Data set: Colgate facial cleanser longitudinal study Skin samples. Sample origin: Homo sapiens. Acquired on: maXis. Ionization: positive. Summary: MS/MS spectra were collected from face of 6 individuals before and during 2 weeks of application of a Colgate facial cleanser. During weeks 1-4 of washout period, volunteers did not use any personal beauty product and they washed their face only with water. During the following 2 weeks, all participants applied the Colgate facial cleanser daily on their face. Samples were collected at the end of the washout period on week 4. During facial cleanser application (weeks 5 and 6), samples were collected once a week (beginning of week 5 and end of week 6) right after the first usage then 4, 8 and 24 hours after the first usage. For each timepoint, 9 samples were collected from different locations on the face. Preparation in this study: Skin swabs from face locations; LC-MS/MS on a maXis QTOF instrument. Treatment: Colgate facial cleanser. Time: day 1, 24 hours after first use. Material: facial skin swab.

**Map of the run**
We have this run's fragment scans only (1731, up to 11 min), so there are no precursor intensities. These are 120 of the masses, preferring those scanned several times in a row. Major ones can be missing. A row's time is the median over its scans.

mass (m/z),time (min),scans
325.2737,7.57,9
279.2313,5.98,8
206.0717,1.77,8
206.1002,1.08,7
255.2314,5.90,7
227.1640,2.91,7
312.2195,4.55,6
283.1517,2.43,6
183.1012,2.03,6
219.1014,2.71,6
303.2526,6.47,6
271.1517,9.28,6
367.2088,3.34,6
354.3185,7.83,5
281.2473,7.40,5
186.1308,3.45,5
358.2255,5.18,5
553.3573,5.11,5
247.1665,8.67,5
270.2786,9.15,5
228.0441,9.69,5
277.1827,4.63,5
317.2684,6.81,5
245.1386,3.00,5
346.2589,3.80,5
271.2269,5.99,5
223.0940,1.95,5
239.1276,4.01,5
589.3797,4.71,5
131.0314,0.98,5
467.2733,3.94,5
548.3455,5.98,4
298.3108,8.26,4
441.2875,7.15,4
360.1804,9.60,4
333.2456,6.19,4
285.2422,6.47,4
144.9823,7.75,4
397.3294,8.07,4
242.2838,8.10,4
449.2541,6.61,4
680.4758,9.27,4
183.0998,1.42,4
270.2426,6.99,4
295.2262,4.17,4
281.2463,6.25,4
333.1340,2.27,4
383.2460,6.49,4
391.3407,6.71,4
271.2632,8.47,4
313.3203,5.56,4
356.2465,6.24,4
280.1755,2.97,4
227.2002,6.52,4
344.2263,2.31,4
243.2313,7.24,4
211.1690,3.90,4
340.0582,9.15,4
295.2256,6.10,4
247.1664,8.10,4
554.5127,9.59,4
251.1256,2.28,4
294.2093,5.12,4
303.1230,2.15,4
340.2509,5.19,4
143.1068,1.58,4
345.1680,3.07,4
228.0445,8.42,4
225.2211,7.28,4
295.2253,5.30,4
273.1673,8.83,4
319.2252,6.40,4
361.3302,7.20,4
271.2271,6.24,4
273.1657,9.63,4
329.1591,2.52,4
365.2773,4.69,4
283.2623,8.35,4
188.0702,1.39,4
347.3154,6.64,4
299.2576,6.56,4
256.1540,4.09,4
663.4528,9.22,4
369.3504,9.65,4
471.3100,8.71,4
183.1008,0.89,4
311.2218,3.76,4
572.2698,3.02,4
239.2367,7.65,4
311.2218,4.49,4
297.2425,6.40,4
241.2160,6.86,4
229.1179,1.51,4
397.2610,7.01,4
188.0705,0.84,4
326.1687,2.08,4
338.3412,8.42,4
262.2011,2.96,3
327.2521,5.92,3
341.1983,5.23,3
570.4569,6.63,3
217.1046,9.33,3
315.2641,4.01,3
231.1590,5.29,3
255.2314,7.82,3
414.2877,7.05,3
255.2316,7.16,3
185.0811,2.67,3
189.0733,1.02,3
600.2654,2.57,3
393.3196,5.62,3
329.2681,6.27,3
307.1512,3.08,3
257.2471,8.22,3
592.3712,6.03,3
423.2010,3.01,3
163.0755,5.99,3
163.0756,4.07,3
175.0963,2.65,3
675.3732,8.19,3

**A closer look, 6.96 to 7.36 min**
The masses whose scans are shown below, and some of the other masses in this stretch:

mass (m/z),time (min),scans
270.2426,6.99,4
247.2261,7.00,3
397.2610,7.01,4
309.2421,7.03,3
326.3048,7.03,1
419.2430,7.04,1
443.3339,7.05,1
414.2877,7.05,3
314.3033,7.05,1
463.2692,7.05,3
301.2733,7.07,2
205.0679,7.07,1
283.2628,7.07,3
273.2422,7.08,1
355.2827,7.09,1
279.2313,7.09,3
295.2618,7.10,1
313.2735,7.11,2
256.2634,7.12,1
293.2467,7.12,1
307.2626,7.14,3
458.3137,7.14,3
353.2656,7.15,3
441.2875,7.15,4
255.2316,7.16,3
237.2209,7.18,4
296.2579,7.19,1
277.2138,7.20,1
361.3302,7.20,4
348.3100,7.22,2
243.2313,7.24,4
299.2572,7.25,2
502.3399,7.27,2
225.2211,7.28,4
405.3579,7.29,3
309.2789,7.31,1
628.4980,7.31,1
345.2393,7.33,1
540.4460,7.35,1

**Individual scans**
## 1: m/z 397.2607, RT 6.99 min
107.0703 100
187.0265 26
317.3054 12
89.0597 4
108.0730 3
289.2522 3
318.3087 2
Tentatively 2-(2-pentadecoxyethoxy)ethyl hydrogen sulfate, CCCCCCCCCCCCCCCOCCOCCOS(=O)(=O)O or a related isomer (C19H40O6S, [M+H]+). Confidence 0.62.
Peak formulas, by exact mass: 107.0703 C4H11O3+; 187.0265 C4H11O6S+; 317.3054 C19H41O3+ (loss of SO3)

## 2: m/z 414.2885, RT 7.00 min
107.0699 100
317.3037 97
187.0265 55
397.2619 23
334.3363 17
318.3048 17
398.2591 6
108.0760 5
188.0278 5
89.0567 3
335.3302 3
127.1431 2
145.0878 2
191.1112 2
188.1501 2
Elutes with scan 1, and the two masses fit one molecule, C19H40O6S, as [M+H]+ there and [M+NH4]+ here. That would make the ion C19H44NO6S+.
Peak formulas, by exact mass: 107.0699 C4H11O3+; 187.0265 C4H11O6S+; 317.3037 C19H41O3+ (loss of H3NO3S); 397.2619 C19H41O6S+ (loss of NH3); 398.2591 C18H40NO6S+ (loss of CH4)
Possible structures for C19H40O6S [M+NH4]+ (probability): 2-(2-pentadecoxyethoxy)ethyl hydrogen sulfate, CCCCCCCCCCCCCCCOCCOCCOS(=O)(=O)O, p=0.48; other, p=0.52

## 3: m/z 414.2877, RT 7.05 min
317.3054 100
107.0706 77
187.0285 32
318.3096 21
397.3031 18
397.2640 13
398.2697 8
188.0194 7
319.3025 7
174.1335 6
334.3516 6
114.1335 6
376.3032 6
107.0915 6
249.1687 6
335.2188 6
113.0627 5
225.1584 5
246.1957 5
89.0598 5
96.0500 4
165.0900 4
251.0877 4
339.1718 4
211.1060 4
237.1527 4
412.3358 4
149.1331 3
Comes out with scan 1, and the two masses fit one molecule, C19H40O6S, as [M+H]+ there and [M+NH4]+ here. The ion is then C19H44NO6S+.
Peak formulas, by exact mass: 89.0598 C4H9O2+; 107.0706 C4H11O3+; 165.0900 C10H13O2+; 249.1687 C12H25O5+; 317.3054 C19H41O3+ (loss of H3NO3S); 397.2640 C19H41O6S+ (loss of NH3)

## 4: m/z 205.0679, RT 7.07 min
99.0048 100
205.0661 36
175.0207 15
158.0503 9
Composition C6H14NaO6+; not identified further. Confidence 0.95. Class: Organooxygen compounds.
Peak formulas, by exact mass: 99.0048 C2H4NaO3+ (loss of C4H10O3); 175.0207 C4H8NaO6+ (loss of C2H6); 205.0661 C6H14NaO6+ precursor

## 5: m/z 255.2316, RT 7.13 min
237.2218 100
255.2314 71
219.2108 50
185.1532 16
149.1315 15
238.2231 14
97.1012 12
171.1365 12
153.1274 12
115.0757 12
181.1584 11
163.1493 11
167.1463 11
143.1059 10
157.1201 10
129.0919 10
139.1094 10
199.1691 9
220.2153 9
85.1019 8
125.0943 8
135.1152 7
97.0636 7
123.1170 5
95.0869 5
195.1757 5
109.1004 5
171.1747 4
Composition C16H31O2+; not identified further. Confidence 1.00.
Peak formulas, by exact mass: 85.1019 C6H13+ (loss of C10H18O2); 97.0636 C6H9O+ (loss of C10H22O); 97.1012 C7H13+ (loss of C9H18O2); 109.1004 C8H13+ (loss of C8H18O2); 115.0757 C6H11O2+ (loss of C10H20); 123.1170 C9H15+ (loss of C7H16O2); 129.0919 C7H13O2+ (loss of C9H18); 143.1059 C8H15O2+ (loss of C8H16); 153.1274 C10H17O+ (loss of C6H14O); 171.1365 C10H19O2+ (loss of C6H12); 181.1584 C12H21O+ (loss of C4H10O); 185.1532 C11H21O2+ (loss of C5H10); 199.1691 C12H23O2+ (loss of C4H8); 219.2108 C16H27+ (loss of 2 H2O); 237.2218 C16H29O+ (loss of H2O); 255.2314 C16H31O2+ precursor

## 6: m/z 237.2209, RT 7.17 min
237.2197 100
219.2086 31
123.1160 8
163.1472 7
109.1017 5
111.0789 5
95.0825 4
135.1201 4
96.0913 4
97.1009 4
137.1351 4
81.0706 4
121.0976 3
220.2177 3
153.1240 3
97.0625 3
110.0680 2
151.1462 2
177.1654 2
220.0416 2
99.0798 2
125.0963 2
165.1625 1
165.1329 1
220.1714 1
Composition C16H29O+; not identified further. Confidence 1.00.
Peak formulas, by exact mass: 81.0706 C6H9+ (loss of C10H20O); 97.1009 C7H13+ (loss of C9H16O); 99.0798 C6H11O+ (loss of C10H18); 109.1017 C8H13+ (loss of C8H16O); 123.1160 C9H15+ (loss of C7H14O); 125.0963 C8H13O+ (loss of C8H16); 163.1472 C12H19+ (loss of C4H10O); 219.2086 C16H27+ (loss of H2O); 237.2197 C16H29O+ precursor
Possible structures for C16H28O [M+H]+ (probability): Ambroxide, CC1(C)CCCC2(C)C1CCC1(C)OCCC12, p=0.20; other, p=0.80

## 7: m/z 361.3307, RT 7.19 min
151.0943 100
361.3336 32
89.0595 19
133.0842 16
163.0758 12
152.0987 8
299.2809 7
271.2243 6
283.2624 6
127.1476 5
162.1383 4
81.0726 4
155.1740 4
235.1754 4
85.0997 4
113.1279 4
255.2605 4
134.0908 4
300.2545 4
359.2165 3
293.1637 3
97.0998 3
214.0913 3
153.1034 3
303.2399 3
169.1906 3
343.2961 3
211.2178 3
Tentative composition C21H45O4+. A better scan would help confirm this. Much of the strong signal is not assigned to this ion.

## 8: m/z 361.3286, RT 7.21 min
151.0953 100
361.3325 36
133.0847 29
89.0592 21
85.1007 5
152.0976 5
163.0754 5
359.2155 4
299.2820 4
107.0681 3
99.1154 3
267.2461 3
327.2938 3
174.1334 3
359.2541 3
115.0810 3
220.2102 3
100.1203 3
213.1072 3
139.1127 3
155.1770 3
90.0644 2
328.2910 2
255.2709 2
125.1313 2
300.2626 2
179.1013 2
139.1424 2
Tentatively 2-[2-(2-pentadecoxyethoxy)ethoxy]ethanol, CCCCCCCCCCCCCCCOCCOCCOCCO or a related isomer (C21H44O4, [M+H]+). Confidence 0.64. Class: Organooxygen compounds.
Peak formulas, by exact mass: 85.1007 C6H13+; 151.0953 C6H15O4+; 361.3325 C21H45O4+ precursor

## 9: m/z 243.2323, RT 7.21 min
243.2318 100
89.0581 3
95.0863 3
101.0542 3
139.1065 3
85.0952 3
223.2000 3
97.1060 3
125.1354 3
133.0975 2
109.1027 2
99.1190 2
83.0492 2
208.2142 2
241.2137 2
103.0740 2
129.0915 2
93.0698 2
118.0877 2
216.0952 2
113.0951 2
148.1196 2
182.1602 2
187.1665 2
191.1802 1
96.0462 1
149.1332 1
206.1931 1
C15H31O2+; most likely C15H30O2 as [M+H]+. No structure assigned.

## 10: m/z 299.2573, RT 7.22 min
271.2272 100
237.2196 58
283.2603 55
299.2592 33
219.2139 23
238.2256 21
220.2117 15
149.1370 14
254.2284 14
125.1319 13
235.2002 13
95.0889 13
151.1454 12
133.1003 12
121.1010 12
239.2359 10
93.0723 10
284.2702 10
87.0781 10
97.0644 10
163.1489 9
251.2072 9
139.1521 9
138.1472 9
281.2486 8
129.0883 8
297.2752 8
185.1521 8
Composition C18H35O3+; not identified further. Confidence 0.98.
Peak formulas, by exact mass: 97.0644 C6H9O+; 121.1010 C9H13+; 125.1319 C9H17+ (loss of C9H18O3); 133.1003 C10H13+; 163.1489 C12H19+; 185.1521 C11H21O2+ (loss of C7H14O); 237.2196 C16H29O+ (loss of C2H6O2); 239.2359 C16H31O+ (loss of C2H4O2); 271.2272 C16H31O3+ (loss of C2H4); 281.2486 C18H33O2+ (loss of H2O); 299.2592 C18H35O3+ precursor

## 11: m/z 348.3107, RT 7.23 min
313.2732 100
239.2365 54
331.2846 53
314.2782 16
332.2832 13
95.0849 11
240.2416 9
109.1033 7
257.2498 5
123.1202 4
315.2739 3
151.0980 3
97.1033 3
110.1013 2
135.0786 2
A weak lead: MG 16:0, C19H38O4, [M+NH4]+. Confidence 0.56.
Peak formulas, by exact mass: 95.0849 C7H11+; 239.2365 C16H31O+; 313.2732 C19H37O3+ (loss of H2O + NH3); 331.2846 C19H39O4+ (loss of NH3)

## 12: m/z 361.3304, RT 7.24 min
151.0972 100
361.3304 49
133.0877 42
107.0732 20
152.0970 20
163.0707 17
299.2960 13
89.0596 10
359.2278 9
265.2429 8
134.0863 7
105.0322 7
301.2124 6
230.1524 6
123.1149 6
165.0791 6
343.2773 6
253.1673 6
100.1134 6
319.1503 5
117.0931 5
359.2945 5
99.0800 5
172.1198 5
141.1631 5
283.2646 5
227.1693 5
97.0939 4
C21H45O4+; most likely C21H44O4 as [M+H]+. No structure assigned. Confidence 0.84. Class: Organooxygen compounds.
Peak formulas, by exact mass: 99.0800 C6H11O+; 141.1631 C10H21+; 151.0972 C6H15O4+; 283.2646 C18H35O2+; 299.2960 C19H39O2+ (loss of C2H6O2); 361.3304 C21H45O4+ precursor
Possible structures for C21H44O4 [M+H]+ (probability): 2-[2-(2-pentadecoxyethoxy)ethoxy]ethanol, CCCCCCCCCCCCCCCOCCOCCOCCO, p=0.44; 1-[2-[2-(2-heptoxyethoxy)ethoxy]ethoxy]octane, CCCCCCCCOCCOCCOCCOCCCCCCC, p=0.06; 1-[2-[2-(2-pentoxyethoxy)ethoxy]ethoxy]decane, CCCCCCCCCCOCCOCCOCCOCCCCC, p=0.05; other, p=0.45

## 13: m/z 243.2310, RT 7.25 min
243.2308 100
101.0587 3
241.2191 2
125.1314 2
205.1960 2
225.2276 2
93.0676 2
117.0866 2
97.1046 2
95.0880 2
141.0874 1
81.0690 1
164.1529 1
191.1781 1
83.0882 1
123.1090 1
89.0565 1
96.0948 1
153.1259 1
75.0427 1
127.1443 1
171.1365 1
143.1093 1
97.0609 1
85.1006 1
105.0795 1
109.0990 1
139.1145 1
Composition C15H31O2+; not identified further.

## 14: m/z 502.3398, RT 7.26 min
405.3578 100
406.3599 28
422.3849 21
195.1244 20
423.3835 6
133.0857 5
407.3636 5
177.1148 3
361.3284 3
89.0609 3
Composition C23H52NO8S+; not identified further. Confidence 0.96. Class: Organic sulfuric acids and derivatives.
Peak formulas, by exact mass: 133.0857 C6H13O3+; 405.3578 C23H49O5+ (loss of H3NO3S)

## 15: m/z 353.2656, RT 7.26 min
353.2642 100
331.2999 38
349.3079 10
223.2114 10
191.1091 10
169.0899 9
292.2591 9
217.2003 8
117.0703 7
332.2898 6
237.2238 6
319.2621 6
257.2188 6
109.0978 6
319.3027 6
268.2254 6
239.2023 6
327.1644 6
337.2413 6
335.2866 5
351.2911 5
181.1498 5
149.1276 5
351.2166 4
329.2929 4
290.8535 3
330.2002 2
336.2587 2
Appears at about the same time as scan 11, and the two masses fit one molecule, C19H38O4, as [M+NH4]+ there and [M+Na]+ here. That would make the ion C19H38NaO4+.

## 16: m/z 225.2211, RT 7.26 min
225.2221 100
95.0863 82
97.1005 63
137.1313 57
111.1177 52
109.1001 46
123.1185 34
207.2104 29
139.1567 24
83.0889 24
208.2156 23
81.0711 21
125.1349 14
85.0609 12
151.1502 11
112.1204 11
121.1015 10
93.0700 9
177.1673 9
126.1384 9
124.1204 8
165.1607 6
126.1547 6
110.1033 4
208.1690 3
Comes out with scan 9, and together they fit one molecule, C15H30O2, as [M+H]+ there and [M+H-H2O]+ here. That would make the ion C15H29O+.
Peak formulas, by exact mass: 93.0700 C7H9+; 95.0863 C7H11+ (loss of C8H18O); 97.1005 C7H13+ (loss of C8H16O); 109.1001 C8H13+ (loss of C7H16O); 111.1177 C8H15+ (loss of C7H14O); 121.1015 C9H13+; 137.1313 C10H17+ (loss of C5H12O); 207.2104 C15H27+ (loss of H2O); 225.2221 C15H29O+ precursor

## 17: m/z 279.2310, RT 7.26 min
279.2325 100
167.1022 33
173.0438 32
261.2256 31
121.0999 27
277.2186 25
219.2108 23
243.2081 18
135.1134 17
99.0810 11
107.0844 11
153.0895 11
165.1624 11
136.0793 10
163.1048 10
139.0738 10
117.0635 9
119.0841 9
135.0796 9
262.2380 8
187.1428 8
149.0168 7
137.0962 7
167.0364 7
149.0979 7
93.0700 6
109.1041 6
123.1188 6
Composition C18H31O2+; not identified further.

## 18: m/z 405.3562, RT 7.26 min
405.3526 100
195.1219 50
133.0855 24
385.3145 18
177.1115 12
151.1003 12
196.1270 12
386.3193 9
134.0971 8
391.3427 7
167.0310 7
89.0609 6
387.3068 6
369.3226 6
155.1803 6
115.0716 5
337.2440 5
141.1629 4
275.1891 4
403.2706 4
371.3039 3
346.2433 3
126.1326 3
By mass alone: 155.1803 C11H23+, 141.1629 C10H21+, 134.0971 C9H12N+, 89.0609 C4H9O2+.

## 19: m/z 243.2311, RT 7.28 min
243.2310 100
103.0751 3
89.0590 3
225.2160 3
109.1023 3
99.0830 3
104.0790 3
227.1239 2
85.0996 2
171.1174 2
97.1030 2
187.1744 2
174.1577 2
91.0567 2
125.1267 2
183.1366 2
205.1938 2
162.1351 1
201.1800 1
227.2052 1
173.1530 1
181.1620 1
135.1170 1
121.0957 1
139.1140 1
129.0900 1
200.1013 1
C15H31O2+; most likely C15H30O2 as [M+H]+. No structure assigned.

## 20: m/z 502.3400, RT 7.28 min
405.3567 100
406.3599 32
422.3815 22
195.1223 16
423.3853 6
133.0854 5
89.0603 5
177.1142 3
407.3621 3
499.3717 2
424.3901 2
Tentatively CCCCCCCCCCCCCCCOCCOCCOCCOCCOS(=O)(=O)O or a related isomer (C23H48O8S, [M+NH4]+). Confidence 0.63. Class: Organic sulfuric acids and derivatives.
Peak formulas, by exact mass: 89.0603 C4H9O2+; 133.0854 C6H13O3+; 195.1223 C8H19O5+; 405.3567 C23H49O5+ (loss of H3NO3S)

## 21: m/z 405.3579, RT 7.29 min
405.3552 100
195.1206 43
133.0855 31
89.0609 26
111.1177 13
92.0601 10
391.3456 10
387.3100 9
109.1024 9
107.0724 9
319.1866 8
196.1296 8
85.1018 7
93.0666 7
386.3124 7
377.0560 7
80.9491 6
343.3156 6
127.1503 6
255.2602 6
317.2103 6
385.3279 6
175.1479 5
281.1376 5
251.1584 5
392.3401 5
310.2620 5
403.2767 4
Composition C23H49O5+; not identified further. A better scan would help confirm this.

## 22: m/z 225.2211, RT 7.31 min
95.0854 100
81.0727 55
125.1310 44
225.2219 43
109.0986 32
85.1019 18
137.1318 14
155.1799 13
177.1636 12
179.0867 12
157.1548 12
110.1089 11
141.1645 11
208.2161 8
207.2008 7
Comes out with scan 9, and together they fit one molecule, C15H30O2, as [M+H]+ there and [M+H-H2O]+ here. So this ion is probably C15H29O+.
Peak formulas, by exact mass: 85.1019 C6H13+ (loss of C9H16O); 95.0854 C7H11+ (loss of C8H18O); 125.1310 C9H17+ (loss of C6H12O); 137.1318 C10H17+ (loss of C5H12O); 141.1645 C10H21+ (loss of C5H8O); 155.1799 C11H23+ (loss of C4H6O); 177.1636 C13H21+; 225.2219 C15H29O+ precursor
Possible structures for C15H28O [M+H]+ (probability): CC(CCO)C1CCC2C(C)CCCC12C, p=0.05; 4-methyl-6-(2,2,3-trimethylcyclopent-3-en-1-yl)hexan-3-ol, CCC(O)C(C)CCC1CC=C(C)C1(C)C, p=0.05; 2-[2-(2,2,3-trimethylcyclopent-3-en-1-yl)ethyl]pentan-1-ol, CCCC(CO)CCC1CC=C(C)C1(C)C, p=0.05; other, p=0.85

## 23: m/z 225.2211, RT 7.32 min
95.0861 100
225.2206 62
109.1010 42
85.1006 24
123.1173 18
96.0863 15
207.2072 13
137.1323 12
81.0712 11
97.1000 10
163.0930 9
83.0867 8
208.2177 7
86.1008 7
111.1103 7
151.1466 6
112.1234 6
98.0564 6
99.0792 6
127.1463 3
Elutes with scan 9, and together they fit one molecule, C15H30O2, as [M+H]+ there and [M+H-H2O]+ here. The ion is then C15H29O+.
Peak formulas, by exact mass: 83.0867 C6H11+ (loss of C9H18O); 85.1006 C6H13+ (loss of C9H16O); 95.0861 C7H11+ (loss of C8H18O); 97.1000 C7H13+ (loss of C8H16O); 99.0792 C6H11O+ (loss of C9H18); 109.1010 C8H13+ (loss of C7H16O); 123.1173 C9H15+ (loss of C6H14O); 137.1323 C10H17+ (loss of C5H12O); 151.1466 C11H19+ (loss of C4H10O); 225.2206 C15H29O+ precursor

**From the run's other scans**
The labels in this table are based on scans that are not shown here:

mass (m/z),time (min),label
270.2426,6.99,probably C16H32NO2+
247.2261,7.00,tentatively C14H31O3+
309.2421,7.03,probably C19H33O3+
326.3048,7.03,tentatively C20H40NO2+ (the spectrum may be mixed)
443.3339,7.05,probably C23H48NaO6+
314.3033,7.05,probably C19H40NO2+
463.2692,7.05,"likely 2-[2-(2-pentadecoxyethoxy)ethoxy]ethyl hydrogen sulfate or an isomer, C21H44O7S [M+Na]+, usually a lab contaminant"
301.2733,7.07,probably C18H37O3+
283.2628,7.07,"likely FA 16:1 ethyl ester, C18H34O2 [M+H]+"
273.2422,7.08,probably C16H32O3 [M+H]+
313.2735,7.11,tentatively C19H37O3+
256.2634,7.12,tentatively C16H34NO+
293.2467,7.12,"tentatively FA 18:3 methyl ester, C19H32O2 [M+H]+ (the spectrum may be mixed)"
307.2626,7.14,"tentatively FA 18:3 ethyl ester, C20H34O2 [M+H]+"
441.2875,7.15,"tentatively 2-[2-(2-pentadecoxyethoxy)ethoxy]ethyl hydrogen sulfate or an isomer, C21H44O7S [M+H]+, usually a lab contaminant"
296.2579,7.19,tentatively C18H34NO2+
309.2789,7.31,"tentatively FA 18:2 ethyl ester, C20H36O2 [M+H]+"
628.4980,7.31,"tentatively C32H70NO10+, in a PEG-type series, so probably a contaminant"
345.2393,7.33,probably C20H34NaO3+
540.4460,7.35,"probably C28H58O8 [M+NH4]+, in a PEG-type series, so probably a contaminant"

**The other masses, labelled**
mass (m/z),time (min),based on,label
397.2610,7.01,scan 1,"tentatively 2-(2-pentadecoxyethoxy)ethyl hydrogen sulfate or an isomer, C19H40O6S [M+H]+, usually a lab contaminant"
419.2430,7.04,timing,"probably [M+Na]+ of the molecule that gives 397.2610 (C19H40O6S), usually a lab contaminant"
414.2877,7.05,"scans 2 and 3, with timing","probably [M+NH4]+ of the molecule that gives 397.2610 (C19H40O6S), usually a lab contaminant"
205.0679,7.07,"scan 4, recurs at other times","C6H14NaO6+ (perhaps background, or a peak's tail)"
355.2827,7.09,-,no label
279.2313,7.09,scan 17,probably C18H31O2+
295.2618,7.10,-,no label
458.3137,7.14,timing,"probably [M+NH4]+ of the molecule that gives 441.2875 (C21H44O7S), usually a lab contaminant"
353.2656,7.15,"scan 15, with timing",probably [M+Na]+ of the molecule that gives 348.3100 (tentatively MG 16:0)
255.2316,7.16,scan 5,C16H31O2+
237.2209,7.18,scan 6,C16H29O+
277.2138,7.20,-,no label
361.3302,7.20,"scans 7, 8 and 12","tentatively 2-[2-(2-pentadecoxyethoxy)ethoxy]ethanol or an isomer, C21H44O4 [M+H]+, usually a lab contaminant"
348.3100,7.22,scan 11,"tentatively MG 16:0, C19H38O4 [M+NH4]+"
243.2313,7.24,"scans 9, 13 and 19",probably C15H30O2 [M+H]+
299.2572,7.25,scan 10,C18H35O3+
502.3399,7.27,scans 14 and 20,"tentatively CCCCCCCCCCCCCCCOCCOCCOCCOCCOS(=O)(=O)O or an isomer, C23H48O8S [M+NH4]+, usually a lab contaminant"
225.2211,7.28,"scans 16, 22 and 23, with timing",probably [M+H-H2O]+ of the molecule that gives 243.2313 (C15H30O2)
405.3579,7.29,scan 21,probably C23H49O5+

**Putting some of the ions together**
- At 7.01 min, 3 masses probably come from one molecule, tentatively 2-(2-pentadecoxyethoxy)ethyl hydrogen sulfate or an isomer (C19H40O6S), usually a lab contaminant: 397.2610 [M+H]+, 419.2430 [M+Na]+ and 414.2877 [M+NH4]+.
- At 7.15 min, 2 masses probably come from one molecule, tentatively 2-[2-(2-pentadecoxyethoxy)ethoxy]ethyl hydrogen sulfate or an isomer (C21H44O7S), usually a lab contaminant: 441.2875 [M+H]+ and 458.3137 [M+NH4]+.
- At 7.22 min, 2 masses probably come from one molecule, tentatively MG 16:0 (C19H38O4): 348.3100 [M+NH4]+ and 353.2656 [M+Na]+.
- At 7.24 min, 2 masses probably come from one molecule, C15H30O2: 243.2313 [M+H]+ and 225.2211 [M+H-H2O]+.